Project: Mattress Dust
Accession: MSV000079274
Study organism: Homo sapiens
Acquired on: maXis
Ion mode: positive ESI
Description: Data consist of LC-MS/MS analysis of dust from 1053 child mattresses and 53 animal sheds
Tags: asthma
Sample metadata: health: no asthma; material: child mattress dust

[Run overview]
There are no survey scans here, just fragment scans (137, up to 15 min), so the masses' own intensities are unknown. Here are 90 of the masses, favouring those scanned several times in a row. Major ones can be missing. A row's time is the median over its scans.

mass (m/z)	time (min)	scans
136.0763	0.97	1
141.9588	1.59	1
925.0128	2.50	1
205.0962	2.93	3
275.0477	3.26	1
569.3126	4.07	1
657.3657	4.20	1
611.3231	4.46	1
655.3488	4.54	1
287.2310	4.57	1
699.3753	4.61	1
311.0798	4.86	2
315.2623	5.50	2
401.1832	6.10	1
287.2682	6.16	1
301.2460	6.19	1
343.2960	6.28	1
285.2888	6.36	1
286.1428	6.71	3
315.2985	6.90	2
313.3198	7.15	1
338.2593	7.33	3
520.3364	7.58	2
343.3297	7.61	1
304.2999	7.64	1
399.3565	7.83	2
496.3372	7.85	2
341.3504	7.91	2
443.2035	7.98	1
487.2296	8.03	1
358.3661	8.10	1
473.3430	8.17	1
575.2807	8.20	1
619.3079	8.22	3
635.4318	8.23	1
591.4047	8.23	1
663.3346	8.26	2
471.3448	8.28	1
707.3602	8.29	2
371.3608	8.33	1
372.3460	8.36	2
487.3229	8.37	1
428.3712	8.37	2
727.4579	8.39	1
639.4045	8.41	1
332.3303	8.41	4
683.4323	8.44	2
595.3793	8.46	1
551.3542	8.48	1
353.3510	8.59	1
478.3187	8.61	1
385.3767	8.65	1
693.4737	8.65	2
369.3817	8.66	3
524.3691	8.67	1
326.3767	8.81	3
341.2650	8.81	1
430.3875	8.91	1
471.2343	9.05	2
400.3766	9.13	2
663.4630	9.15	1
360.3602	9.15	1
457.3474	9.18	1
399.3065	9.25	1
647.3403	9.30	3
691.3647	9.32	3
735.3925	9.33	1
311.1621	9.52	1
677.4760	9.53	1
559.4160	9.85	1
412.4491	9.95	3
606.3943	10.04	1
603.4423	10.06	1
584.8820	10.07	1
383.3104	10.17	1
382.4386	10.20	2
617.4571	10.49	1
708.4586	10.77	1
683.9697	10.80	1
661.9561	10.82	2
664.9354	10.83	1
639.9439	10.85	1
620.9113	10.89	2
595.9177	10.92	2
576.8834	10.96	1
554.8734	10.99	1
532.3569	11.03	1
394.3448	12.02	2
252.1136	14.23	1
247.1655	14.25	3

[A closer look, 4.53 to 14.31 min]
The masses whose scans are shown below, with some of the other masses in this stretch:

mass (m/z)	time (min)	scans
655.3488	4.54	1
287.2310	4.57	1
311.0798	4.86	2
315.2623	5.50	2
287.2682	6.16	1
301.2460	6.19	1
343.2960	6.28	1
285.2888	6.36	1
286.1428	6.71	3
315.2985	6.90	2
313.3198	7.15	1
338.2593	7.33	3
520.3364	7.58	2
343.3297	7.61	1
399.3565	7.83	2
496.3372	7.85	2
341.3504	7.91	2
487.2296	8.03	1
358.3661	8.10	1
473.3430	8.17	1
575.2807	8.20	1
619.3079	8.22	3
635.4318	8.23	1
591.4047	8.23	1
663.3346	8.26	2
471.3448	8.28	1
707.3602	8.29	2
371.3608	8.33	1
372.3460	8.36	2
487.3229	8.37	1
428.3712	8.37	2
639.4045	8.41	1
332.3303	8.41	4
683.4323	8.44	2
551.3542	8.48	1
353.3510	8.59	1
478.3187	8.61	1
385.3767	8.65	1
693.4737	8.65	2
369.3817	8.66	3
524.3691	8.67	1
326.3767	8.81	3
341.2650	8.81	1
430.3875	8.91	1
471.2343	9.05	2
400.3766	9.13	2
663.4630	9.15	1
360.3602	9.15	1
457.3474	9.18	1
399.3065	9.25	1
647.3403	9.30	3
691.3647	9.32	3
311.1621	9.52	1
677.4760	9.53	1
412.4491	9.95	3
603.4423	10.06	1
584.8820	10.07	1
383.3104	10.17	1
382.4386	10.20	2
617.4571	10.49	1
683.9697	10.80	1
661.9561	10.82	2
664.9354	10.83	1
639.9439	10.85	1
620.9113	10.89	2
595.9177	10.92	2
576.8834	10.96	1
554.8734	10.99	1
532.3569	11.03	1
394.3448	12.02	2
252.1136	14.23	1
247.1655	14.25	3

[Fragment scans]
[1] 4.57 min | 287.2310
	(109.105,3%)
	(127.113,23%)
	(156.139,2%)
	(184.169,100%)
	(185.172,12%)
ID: Likely carboxymethyl-dimethyl-[3-(octanoylamino)propyl]azanium, CCCCCCCC(=O)NCCC[N+](C)(C)CC(=O)[O-] (C15H30N2O3, [M+H]+).
Assigned peaks: 184.169 C11H22NO+ (*CCCNC(=O)CCCCCCC); 127.113 C8H15O+ (*C(=O)CCCCCCC)
Possible structures for C15H30N2O3 [M+H]+ (probability): carboxymethyl-dimethyl-[3-(octanoylamino)propyl]azanium, CCCCCCCC(=O)NCCC[N+](C)(C)CC(=O)[O-], p=82%; other, p=18%

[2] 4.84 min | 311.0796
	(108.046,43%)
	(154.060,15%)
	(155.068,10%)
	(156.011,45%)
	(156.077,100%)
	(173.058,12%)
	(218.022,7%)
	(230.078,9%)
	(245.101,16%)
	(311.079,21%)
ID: Likely Sulfadimethoxine, COc1cc(NS(=O)(=O)c2ccc(N)cc2)nc(OC)n1 (C12H14N4O4S, [M+H]+).
Assigned peaks: 311.079 C12H15N4O4S+ (precursor); 245.101 C12H13N4O2+ loss of H2O2S; 218.022 C6H8N3O4S+ (*S(=O)(=O)Nc1cc(OC)nc(OC)n1); 156.077 C6H10N3O2+ (*Nc1cc(OC)nc(OC)n1); 156.011 C6H6NO2S+ (*S(=O)(=O)c1ccc(N)cc1); 154.060 C6H8N3O2+ (*Nc1cc(OC)nc(OC)n1)
Possible structures for C12H14N4O4S [M+H]+ (probability): Sulfadimethoxine, COc1cc(NS(=O)(=O)c2ccc(N)cc2)nc(OC)n1, p=78%; sulphamoprine, COc1cc(OC)nc(NS(=O)(=O)c2ccc(N)cc2)n1, p=9%; Sulfadoxine, COc1ncnc(NS(=O)(=O)c2ccc(N)cc2)c1OC, p=5%; other, p=8%

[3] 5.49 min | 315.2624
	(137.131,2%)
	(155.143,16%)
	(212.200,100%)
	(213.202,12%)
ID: [M+H]+ of C17H34N2O3; best candidate, uncertain: 2-[3-(decanoylamino)propyl-dimethylazaniumyl]acetate, CCCCCCCCCC(=O)NCCC[N+](C)(C)CC(=O)[O-].
Assigned peaks: 212.200 C13H26NO+; 155.143 C10H19O+
Possible structures for C17H34N2O3 [M+H]+ (probability): 2-[3-(decanoylamino)propyl-dimethylazaniumyl]acetate, CCCCCCCCCC(=O)NCCC[N+](C)(C)CC(=O)[O-], p=54%; other, p=46%

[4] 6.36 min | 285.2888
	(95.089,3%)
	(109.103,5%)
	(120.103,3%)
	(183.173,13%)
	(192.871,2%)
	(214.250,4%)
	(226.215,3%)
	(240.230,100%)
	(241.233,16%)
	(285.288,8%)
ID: [M+H]+ of C17H36N2O; probably N-[3-(Dimethylamino)propyl]dodecanamide, CCCCCCCCCCCC(=O)NCCCN(C)C or a near isomer.
Assigned peaks: 285.288 C17H37N2O+ (precursor); 240.230 C15H30NO+ loss of C2H7N; 183.173 C12H23O+

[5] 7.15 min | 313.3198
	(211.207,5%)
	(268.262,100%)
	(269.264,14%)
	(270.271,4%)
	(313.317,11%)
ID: [M+H]+ of C19H40N2O; probably N-[3-(dimethylamino)propyl]tetradecanamide, CCCCCCCCCCCCCC(=O)NCCCN(C)C or a near isomer. Class: Fatty Acyls.
Assigned peaks: 268.262 C17H34NO+ loss of C2H7N; 211.207 C14H27O+

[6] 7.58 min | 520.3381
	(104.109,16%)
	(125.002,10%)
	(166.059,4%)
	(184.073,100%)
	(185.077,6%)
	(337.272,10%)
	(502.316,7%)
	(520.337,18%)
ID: Tentatively the lipid LPC 18:2 (C26H50NO7P, [M+H]+).
Assigned peaks: 520.337 C26H51NO7P+ (precursor); 337.272 C21H37O3+; 184.073 C5H15NO4P+; 104.109 C5H14NO+

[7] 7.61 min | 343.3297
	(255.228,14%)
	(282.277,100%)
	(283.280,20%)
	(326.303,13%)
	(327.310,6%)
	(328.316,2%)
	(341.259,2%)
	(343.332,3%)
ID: Likely formula C20H42N2O2 ([M+H]+, ion C20H43N2O2+).
Assigned peaks: 343.332 C20H43N2O2+ (precursor); 326.303 C20H40NO2+ loss of NH3; 282.277 C18H36NO+ loss of C2H7NO

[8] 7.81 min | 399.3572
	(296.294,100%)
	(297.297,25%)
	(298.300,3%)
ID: [M+H]+ of C23H46N2O3; probably pendecamaine, CCCCCCCCCCCCCCCC(=O)NCCC[N+](C)(C)CC(=O)[O-] or a near isomer. Class: Carboxylic acids and derivatives.
Assigned peaks: 296.294 C19H38NO+

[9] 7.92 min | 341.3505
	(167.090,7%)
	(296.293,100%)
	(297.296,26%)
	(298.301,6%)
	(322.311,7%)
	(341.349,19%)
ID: [M+H]+ of C21H44N2O; a weak lead is N-[3-(dimethylamino)propyl]hexadecanamide, CCCCCCCCCCCCCCCC(=O)NCCCN(C)C or something close to it. Class: Fatty Acyls.
Assigned peaks: 341.349 C21H45N2O+ (precursor); 296.293 C19H38NO+ loss of C2H7N
Possible structures for C21H44N2O [M+H]+ (probability): N-[3-(dimethylamino)propyl]hexadecanamide, CCCCCCCCCCCCCCCC(=O)NCCCN(C)C, p=44%; N-[2-(dimethylamino)ethyl]-N-methylhexadecanamide, CCCCCCCCCCCCCCCC(=O)N(C)CCN(C)C, p=4%; N-[2-(dimethylamino)ethyl]heptadecanamide, CCCCCCCCCCCCCCCCC(=O)NCCN(C)C, p=4%; other, p=48%

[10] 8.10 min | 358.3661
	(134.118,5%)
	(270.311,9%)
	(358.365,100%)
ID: Tentative composition C22H48NO2+. Another ion of the same compound would help confirm this.

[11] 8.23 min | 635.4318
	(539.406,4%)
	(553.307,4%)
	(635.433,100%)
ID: Ion formula C31H64NaO11+; adduct and structure open. Another ion of the same compound would help confirm this.

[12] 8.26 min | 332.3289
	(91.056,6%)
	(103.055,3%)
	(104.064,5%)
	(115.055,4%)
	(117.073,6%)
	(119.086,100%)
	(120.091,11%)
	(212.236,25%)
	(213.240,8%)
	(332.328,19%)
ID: [M]+ of C23H42N; a weak lead is dodecyl-[(4-ethylphenyl)methyl]-dimethylazanium, CCCCCCCCCCCC[N+](C)(C)Cc1ccc(CC)cc1 or something close to it.
Assigned peaks: 332.328 C23H42N+ (precursor); 212.236 C14H30N+; 119.086 C9H11+; 91.056 C7H7+

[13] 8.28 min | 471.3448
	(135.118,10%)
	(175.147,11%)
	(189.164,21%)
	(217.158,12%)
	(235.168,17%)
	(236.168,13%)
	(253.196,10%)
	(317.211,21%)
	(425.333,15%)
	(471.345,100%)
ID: Likely enoxolone, CC1(C(=O)O)CCC2(C)CCC3(C)C(=CC(=O)C4C5(C)CCC(O)C(C)(C)C5CCC43C)C2C1 (C30H46O4, [M+H]+). Class: Prenol lipids.
Assigned peaks: 471.345 C30H47O4+ (precursor); 317.211 C20H29O3+; 253.196 C19H25+; 235.168 C15H23O2+; 217.158 C15H21O+; 189.164 C14H21+; 175.147 C13H19+; 135.118 C10H15+
Possible structures for C30H46O4 [M+H]+ (probability): enoxolone, CC1(C(=O)O)CCC2(C)CCC3(C)C(=CC(=O)C4C5(C)CCC(O)C(C)(C)C5CCC43C)C2C1, p=82%; other, p=18%

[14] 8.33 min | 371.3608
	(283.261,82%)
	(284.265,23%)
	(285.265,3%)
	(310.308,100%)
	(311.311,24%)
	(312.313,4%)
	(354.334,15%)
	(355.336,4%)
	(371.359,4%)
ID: Likely formula C22H46N2O2 ([M+H]+, ion C22H47N2O2+).
Assigned peaks: 371.359 C22H47N2O2+ (precursor); 354.334 C22H44NO2+ loss of NH3; 310.308 C20H40NO+ loss of C2H7NO; 283.261 C18H35O2+ loss of C4H12N2

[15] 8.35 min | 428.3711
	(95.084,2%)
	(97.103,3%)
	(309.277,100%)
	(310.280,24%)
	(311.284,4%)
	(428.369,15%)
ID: Likely formula C25H50NO4 ([M]+, ion C25H50NO4+).
Assigned peaks: 428.369 C25H50NO4+ (precursor); 309.277 C20H37O2+
Possible structures for C25H50NO4 [M]+ (probability): CCCCCCCCC=CCCCCCCCC(=O)OCC[N+](C)(CCO)CCO, p=38%; other, p=62%

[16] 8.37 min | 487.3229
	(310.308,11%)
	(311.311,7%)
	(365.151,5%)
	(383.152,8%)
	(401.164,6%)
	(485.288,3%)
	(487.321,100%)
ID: Tentative composition C24H48NaO8+. A better scan would help confirm this.

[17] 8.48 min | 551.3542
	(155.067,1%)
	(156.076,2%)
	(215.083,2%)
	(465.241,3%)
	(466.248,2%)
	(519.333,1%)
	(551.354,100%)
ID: Tentative composition C31H51O8+. A better scan would help confirm this.

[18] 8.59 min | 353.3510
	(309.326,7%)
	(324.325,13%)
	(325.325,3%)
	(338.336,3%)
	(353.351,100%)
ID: Likely formula C22H44N2O ([M+H]+, ion C22H45N2O+).
Assigned peaks: 353.351 C22H45N2O+ (precursor); 325.325 C20H41N2O+ loss of C2H4; 324.325 C21H42NO+ loss of CH3N; 309.326 C20H41N2+ loss of C2H4O
Possible structures (probability): 2-(2-heptadecyl-4,5-dihydroimidazol-1-yl)ethanol, CCCCCCCCCCCCCCCCCC1=NCCN1CCO as [M+H]+, p=43%; CCCCCCCCCCCCCCCC1=NCC[N+]1(CC)CCO as [M]+, p=4%; other, p=53%

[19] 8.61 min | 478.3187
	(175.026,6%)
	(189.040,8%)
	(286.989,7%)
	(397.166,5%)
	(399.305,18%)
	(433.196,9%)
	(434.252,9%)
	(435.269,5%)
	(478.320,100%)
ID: Tentative composition C33H40N3+. A better scan would help confirm this.

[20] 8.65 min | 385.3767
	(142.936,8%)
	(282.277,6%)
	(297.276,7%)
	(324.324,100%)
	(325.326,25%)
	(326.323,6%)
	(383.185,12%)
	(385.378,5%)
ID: Likely formula C23H48N2O2 ([M+H]+, ion C23H49N2O2+).
Assigned peaks: 385.378 C23H49N2O2+ (precursor); 324.324 C21H42NO+ loss of C2H7NO; 297.276 C19H37O2+ loss of C4H12N2; 282.277 C18H36NO+
Possible structures for C23H48N2O2 [M+H]+ (probability): N,N-dimethyl-3-(octadecanoylamino)propan-1-amine oxide, CCCCCCCCCCCCCCCCCC(=O)NCCC[N+](C)(C)[O-], p=49%; other, p=51%

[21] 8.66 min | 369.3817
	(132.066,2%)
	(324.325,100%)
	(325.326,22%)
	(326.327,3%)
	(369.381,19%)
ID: [M+H]+ of C23H48N2O; probably Stearamidopropyl dimethylamine, CCCCCCCCCCCCCCCCCC(=O)NCCCN(C)C or a near isomer.
Assigned peaks: 369.381 C23H49N2O+ (precursor); 324.325 C21H42NO+ loss of C2H7N

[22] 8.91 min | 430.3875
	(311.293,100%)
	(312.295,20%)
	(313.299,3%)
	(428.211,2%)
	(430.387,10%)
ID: [M]+ of C25H52NO4; a weak lead is bis(2-hydroxyethyl)-methyl-(2-octadecanoyloxyethyl)azanium, CCCCCCCCCCCCCCCCCC(=O)OCC[N+](C)(CCO)CCO or something close to it.
Assigned peaks: 430.387 C25H52NO4+ (precursor); 311.293 C20H39O2+

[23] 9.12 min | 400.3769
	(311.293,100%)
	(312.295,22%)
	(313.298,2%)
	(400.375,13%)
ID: [M]+ of C24H50NO3; a weak lead is 2-hydroxyethyl-dimethyl-(2-octadecanoyloxyethyl)azanium, CCCCCCCCCCCCCCCCCC(=O)OCC[N+](C)(C)CCO or something close to it.
Assigned peaks: 400.375 C24H50NO3+ (precursor); 311.293 C20H39O2+ loss of C4H11NO

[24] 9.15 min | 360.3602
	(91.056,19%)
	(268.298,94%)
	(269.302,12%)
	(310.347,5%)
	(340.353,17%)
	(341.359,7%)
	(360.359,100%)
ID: [M]+ of C25H46N; a weak lead is Cetalkonium, CCCCCCCCCCCCCCCC[N+](C)(C)Cc1ccccc1 or something close to it. A better scan would help confirm this.
Assigned peaks: 360.359 C25H46N+ (precursor); 310.347 C21H44N+ loss of C4H2; 268.298 C18H38N+ loss of C7H8

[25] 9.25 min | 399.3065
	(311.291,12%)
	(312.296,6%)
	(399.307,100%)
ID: [M+Na]+ of C21H44O5; a weak lead is 2-[2-[2-(2-tridecan-7-yloxyethoxy)ethoxy]ethoxy]ethanol, CCCCCCC(CCCCCC)OCCOCCOCCOCCO or something close to it. Class: Organooxygen compounds. Another ion of the same compound would help confirm this.
Assigned peaks: 399.307 C21H44NaO5+ (precursor); 311.291 C20H39O2+

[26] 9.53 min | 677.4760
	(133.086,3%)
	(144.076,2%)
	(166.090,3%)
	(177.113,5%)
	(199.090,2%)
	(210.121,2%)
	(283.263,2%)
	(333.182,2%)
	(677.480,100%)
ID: Likely formula C34H70O11 ([M+Na]+, ion C34H70NaO11+). Another ion of the same compound would help confirm this.
Assigned peaks: 677.480 C34H70NaO11+ (precursor); 283.263 C18H35O2+; 177.113 C8H17O4+; 133.086 C6H13O3+

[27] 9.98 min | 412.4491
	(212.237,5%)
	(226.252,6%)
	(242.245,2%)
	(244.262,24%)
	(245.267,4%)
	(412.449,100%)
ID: Likely formula C27H58NO ([M]+, ion C27H58NO+). Class: Organonitrogen compounds.
Assigned peaks: 412.449 C27H58NO+ (precursor); 244.262 C15H34NO+; 242.245 C15H32NO+; 226.252 C15H32N+; 212.237 C14H30N+
Possible structures for C27H58NO [M]+ (probability): didodecyl-(2-hydroxyethyl)-methylazanium, CCCCCCCCCCCC[N+](C)(CCO)CCCCCCCCCCCC, p=46%; other, p=54%

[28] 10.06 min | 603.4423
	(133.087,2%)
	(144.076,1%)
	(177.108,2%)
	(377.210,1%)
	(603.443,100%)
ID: Likely formula C31H64O9 ([M+Na]+, ion C31H64NaO9+).
Possible structures for C31H64O9 [M+Na]+ (probability): CCCCCCCCCCCCCOCCOCCOCCOCCOCCOCCOCCOCCOCC, p=16%; CCCCCCCCCCCCCCCOCCOCCOCCOCCOCCOCCOCCOCCO, p=5%; CCCCCCCCCCCCOCC(C)OCC(C)OCC(C)OCCOCCOCCOCCOCCO, p=4%; other, p=75%

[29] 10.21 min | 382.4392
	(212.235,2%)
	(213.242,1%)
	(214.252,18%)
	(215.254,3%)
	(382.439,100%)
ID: [M]+ of C26H56N; a weak lead is Didodecyl-dimethylammonium, CCCCCCCCCCCC[N+](C)(C)CCCCCCCCCCCC or something close to it.
Assigned peaks: 382.439 C26H56N+ (precursor); 214.252 C14H32N+; 212.235 C14H30N+
Possible structures for C26H56N [M]+ (probability): Didodecyl-dimethylammonium, CCCCCCCCCCCC[N+](C)(C)CCCCCCCCCCCC, p=46%; other, p=54%

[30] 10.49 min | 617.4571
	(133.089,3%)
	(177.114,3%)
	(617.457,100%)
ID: Ion formula C32H66NaO9+; adduct and structure open. Another ion of the same compound would help confirm this.

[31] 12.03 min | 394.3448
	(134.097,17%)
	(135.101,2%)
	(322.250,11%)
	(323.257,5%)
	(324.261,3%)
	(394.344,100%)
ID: Likely DODPA, CC(C)(C)CC(C)(C)c1ccc(Nc2ccc(C(C)(C)CC(C)(C)C)cc2)cc1 (C28H43N, [M+H]+).
Assigned peaks: 394.344 C28H44N+ (precursor); 322.250 C23H32N+ (*C(C)(C)c1ccc(Nc2ccc(C(C)(C)CC(C)(C)C)cc2)cc1); 134.097 C9H12N+
Possible structures for C28H43N [M+H]+ (probability): DODPA, CC(C)(C)CC(C)(C)c1ccc(Nc2ccc(C(C)(C)CC(C)(C)C)cc2)cc1, p=71%; CCCCCC(C)(C)c1ccc(Nc2ccc(C(C)(C)CCCCC)cc2)cc1, p=12%; CCC(C)(C)C(C)(C)c1ccc(Nc2ccc(C(C)(C)C(C)(C)CC)cc2)cc1, p=4%; other, p=13%

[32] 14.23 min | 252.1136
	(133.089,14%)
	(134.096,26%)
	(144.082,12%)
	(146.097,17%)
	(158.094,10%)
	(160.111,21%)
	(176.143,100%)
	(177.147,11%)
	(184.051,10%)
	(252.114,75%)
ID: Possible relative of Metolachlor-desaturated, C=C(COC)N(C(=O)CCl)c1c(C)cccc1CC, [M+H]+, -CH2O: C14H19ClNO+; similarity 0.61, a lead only. Candidate ion formulas, none certain: C14H19ClNO+ 0.17. Mass differences fit C5H8 to 184.051.

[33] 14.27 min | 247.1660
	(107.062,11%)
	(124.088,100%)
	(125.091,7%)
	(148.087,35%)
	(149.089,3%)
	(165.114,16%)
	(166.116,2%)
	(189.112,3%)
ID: Tentative composition C12H19N6+.
Assigned peaks: 165.114 C8H13N4+ loss of C4H6N2; 148.087 C8H10N3+ loss of C4H9N3; 124.088 C6H10N3+; 107.062 C6H7N2+

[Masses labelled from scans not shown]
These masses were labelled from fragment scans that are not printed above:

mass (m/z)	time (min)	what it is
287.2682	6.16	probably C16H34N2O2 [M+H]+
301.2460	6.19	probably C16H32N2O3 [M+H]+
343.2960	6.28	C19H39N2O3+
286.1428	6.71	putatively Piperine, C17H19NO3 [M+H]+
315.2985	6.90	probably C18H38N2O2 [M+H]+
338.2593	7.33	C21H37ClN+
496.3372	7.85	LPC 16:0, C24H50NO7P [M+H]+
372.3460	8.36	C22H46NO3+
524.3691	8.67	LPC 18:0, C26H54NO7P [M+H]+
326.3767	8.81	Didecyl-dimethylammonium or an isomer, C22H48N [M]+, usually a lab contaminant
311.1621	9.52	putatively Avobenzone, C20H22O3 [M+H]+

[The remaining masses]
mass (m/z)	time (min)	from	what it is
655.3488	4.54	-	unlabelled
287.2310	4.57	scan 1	likely carboxymethyl-dimethyl-[3-(octanoylamino)propyl]azanium, C15H30N2O3 [M+H]+, usually a lab contaminant
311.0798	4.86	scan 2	likely Sulfadimethoxine, C12H14N4O4S [M+H]+, often an added standard
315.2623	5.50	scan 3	tentatively 2-[3-(decanoylamino)propyl-dimethylazaniumyl]acetate, C17H34N2O3 [M+H]+, usually a lab contaminant
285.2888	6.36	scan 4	likely N-[3-(Dimethylamino)propyl]dodecanamide or an isomer, C17H36N2O [M+H]+, usually a lab contaminant
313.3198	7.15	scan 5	likely N-[3-(dimethylamino)propyl]tetradecanamide or an isomer, C19H40N2O [M+H]+, usually a lab contaminant
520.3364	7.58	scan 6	tentatively LPC 18:2, C26H50NO7P [M+H]+
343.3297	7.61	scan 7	probably C20H42N2O2 [M+H]+
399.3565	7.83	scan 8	likely pendecamaine or an isomer, C23H46N2O3 [M+H]+, usually a lab contaminant
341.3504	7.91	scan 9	tentatively N-[3-(dimethylamino)propyl]hexadecanamide or an isomer, C21H44N2O [M+H]+, usually a lab contaminant
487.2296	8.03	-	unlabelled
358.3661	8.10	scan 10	tentatively C22H48NO2+
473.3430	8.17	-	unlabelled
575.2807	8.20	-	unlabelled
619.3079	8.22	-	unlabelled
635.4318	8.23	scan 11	probably C31H64NaO11+
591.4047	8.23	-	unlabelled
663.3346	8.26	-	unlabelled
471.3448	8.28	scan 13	likely enoxolone, C30H46O4 [M+H]+
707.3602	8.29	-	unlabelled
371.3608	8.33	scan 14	probably C22H46N2O2 [M+H]+
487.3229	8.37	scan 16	tentatively C24H48NaO8+
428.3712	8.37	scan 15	probably C25H50NO4 [M]+
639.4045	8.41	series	probably a PEG-type polymer or detergent, one of a series with steps of C2H4O
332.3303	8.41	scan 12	tentatively dodecyl-[(4-ethylphenyl)methyl]-dimethylazanium or an isomer, C23H42N [M]+, usually a lab contaminant
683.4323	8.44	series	probably a PEG-type polymer or detergent, one of a series with steps of C2H4O
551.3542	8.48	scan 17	tentatively C31H51O8+, in a PEG-type series, so probably a contaminant
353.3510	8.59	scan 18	probably C22H44N2O [M+H]+
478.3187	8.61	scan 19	tentatively C33H40N3+
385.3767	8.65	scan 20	probably C23H48N2O2 [M+H]+
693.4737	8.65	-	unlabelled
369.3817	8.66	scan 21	likely Stearamidopropyl dimethylamine or an isomer, C23H48N2O [M+H]+, usually a lab contaminant
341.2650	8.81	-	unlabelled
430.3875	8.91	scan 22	tentatively bis(2-hydroxyethyl)-methyl-(2-octadecanoyloxyethyl)azanium or an isomer, C25H52NO4 [M]+, usually a lab contaminant
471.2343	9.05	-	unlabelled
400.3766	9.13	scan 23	tentatively 2-hydroxyethyl-dimethyl-(2-octadecanoyloxyethyl)azanium or an isomer, C24H50NO3 [M]+, usually a lab contaminant
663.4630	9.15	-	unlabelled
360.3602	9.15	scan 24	tentatively Cetalkonium or an isomer, C25H46N [M]+, usually a lab contaminant
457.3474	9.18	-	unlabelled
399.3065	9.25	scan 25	tentatively 2-[2-[2-(2-tridecan-7-yloxyethoxy)ethoxy]ethoxy]ethanol or an isomer, C21H44O5 [M+Na]+, usually a lab contaminant
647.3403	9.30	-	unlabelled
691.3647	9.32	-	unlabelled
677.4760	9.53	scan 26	probably C34H70O11 [M+Na]+
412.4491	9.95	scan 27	probably C27H58NO [M]+
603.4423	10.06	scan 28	probably C31H64O9 [M+Na]+
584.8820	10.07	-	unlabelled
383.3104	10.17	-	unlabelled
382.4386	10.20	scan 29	tentatively Didodecyl-dimethylammonium or an isomer, C26H56N [M]+, usually a lab contaminant
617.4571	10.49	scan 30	probably C32H66NaO9+
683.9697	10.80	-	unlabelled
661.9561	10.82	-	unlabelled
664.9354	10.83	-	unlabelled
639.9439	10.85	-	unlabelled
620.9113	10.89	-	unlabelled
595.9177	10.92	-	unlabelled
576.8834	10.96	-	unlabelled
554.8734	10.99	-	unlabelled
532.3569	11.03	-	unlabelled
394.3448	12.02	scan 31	likely DODPA, C28H43N [M+H]+, usually a lab contaminant
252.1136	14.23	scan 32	unlabelled
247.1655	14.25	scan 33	tentatively C12H19N6+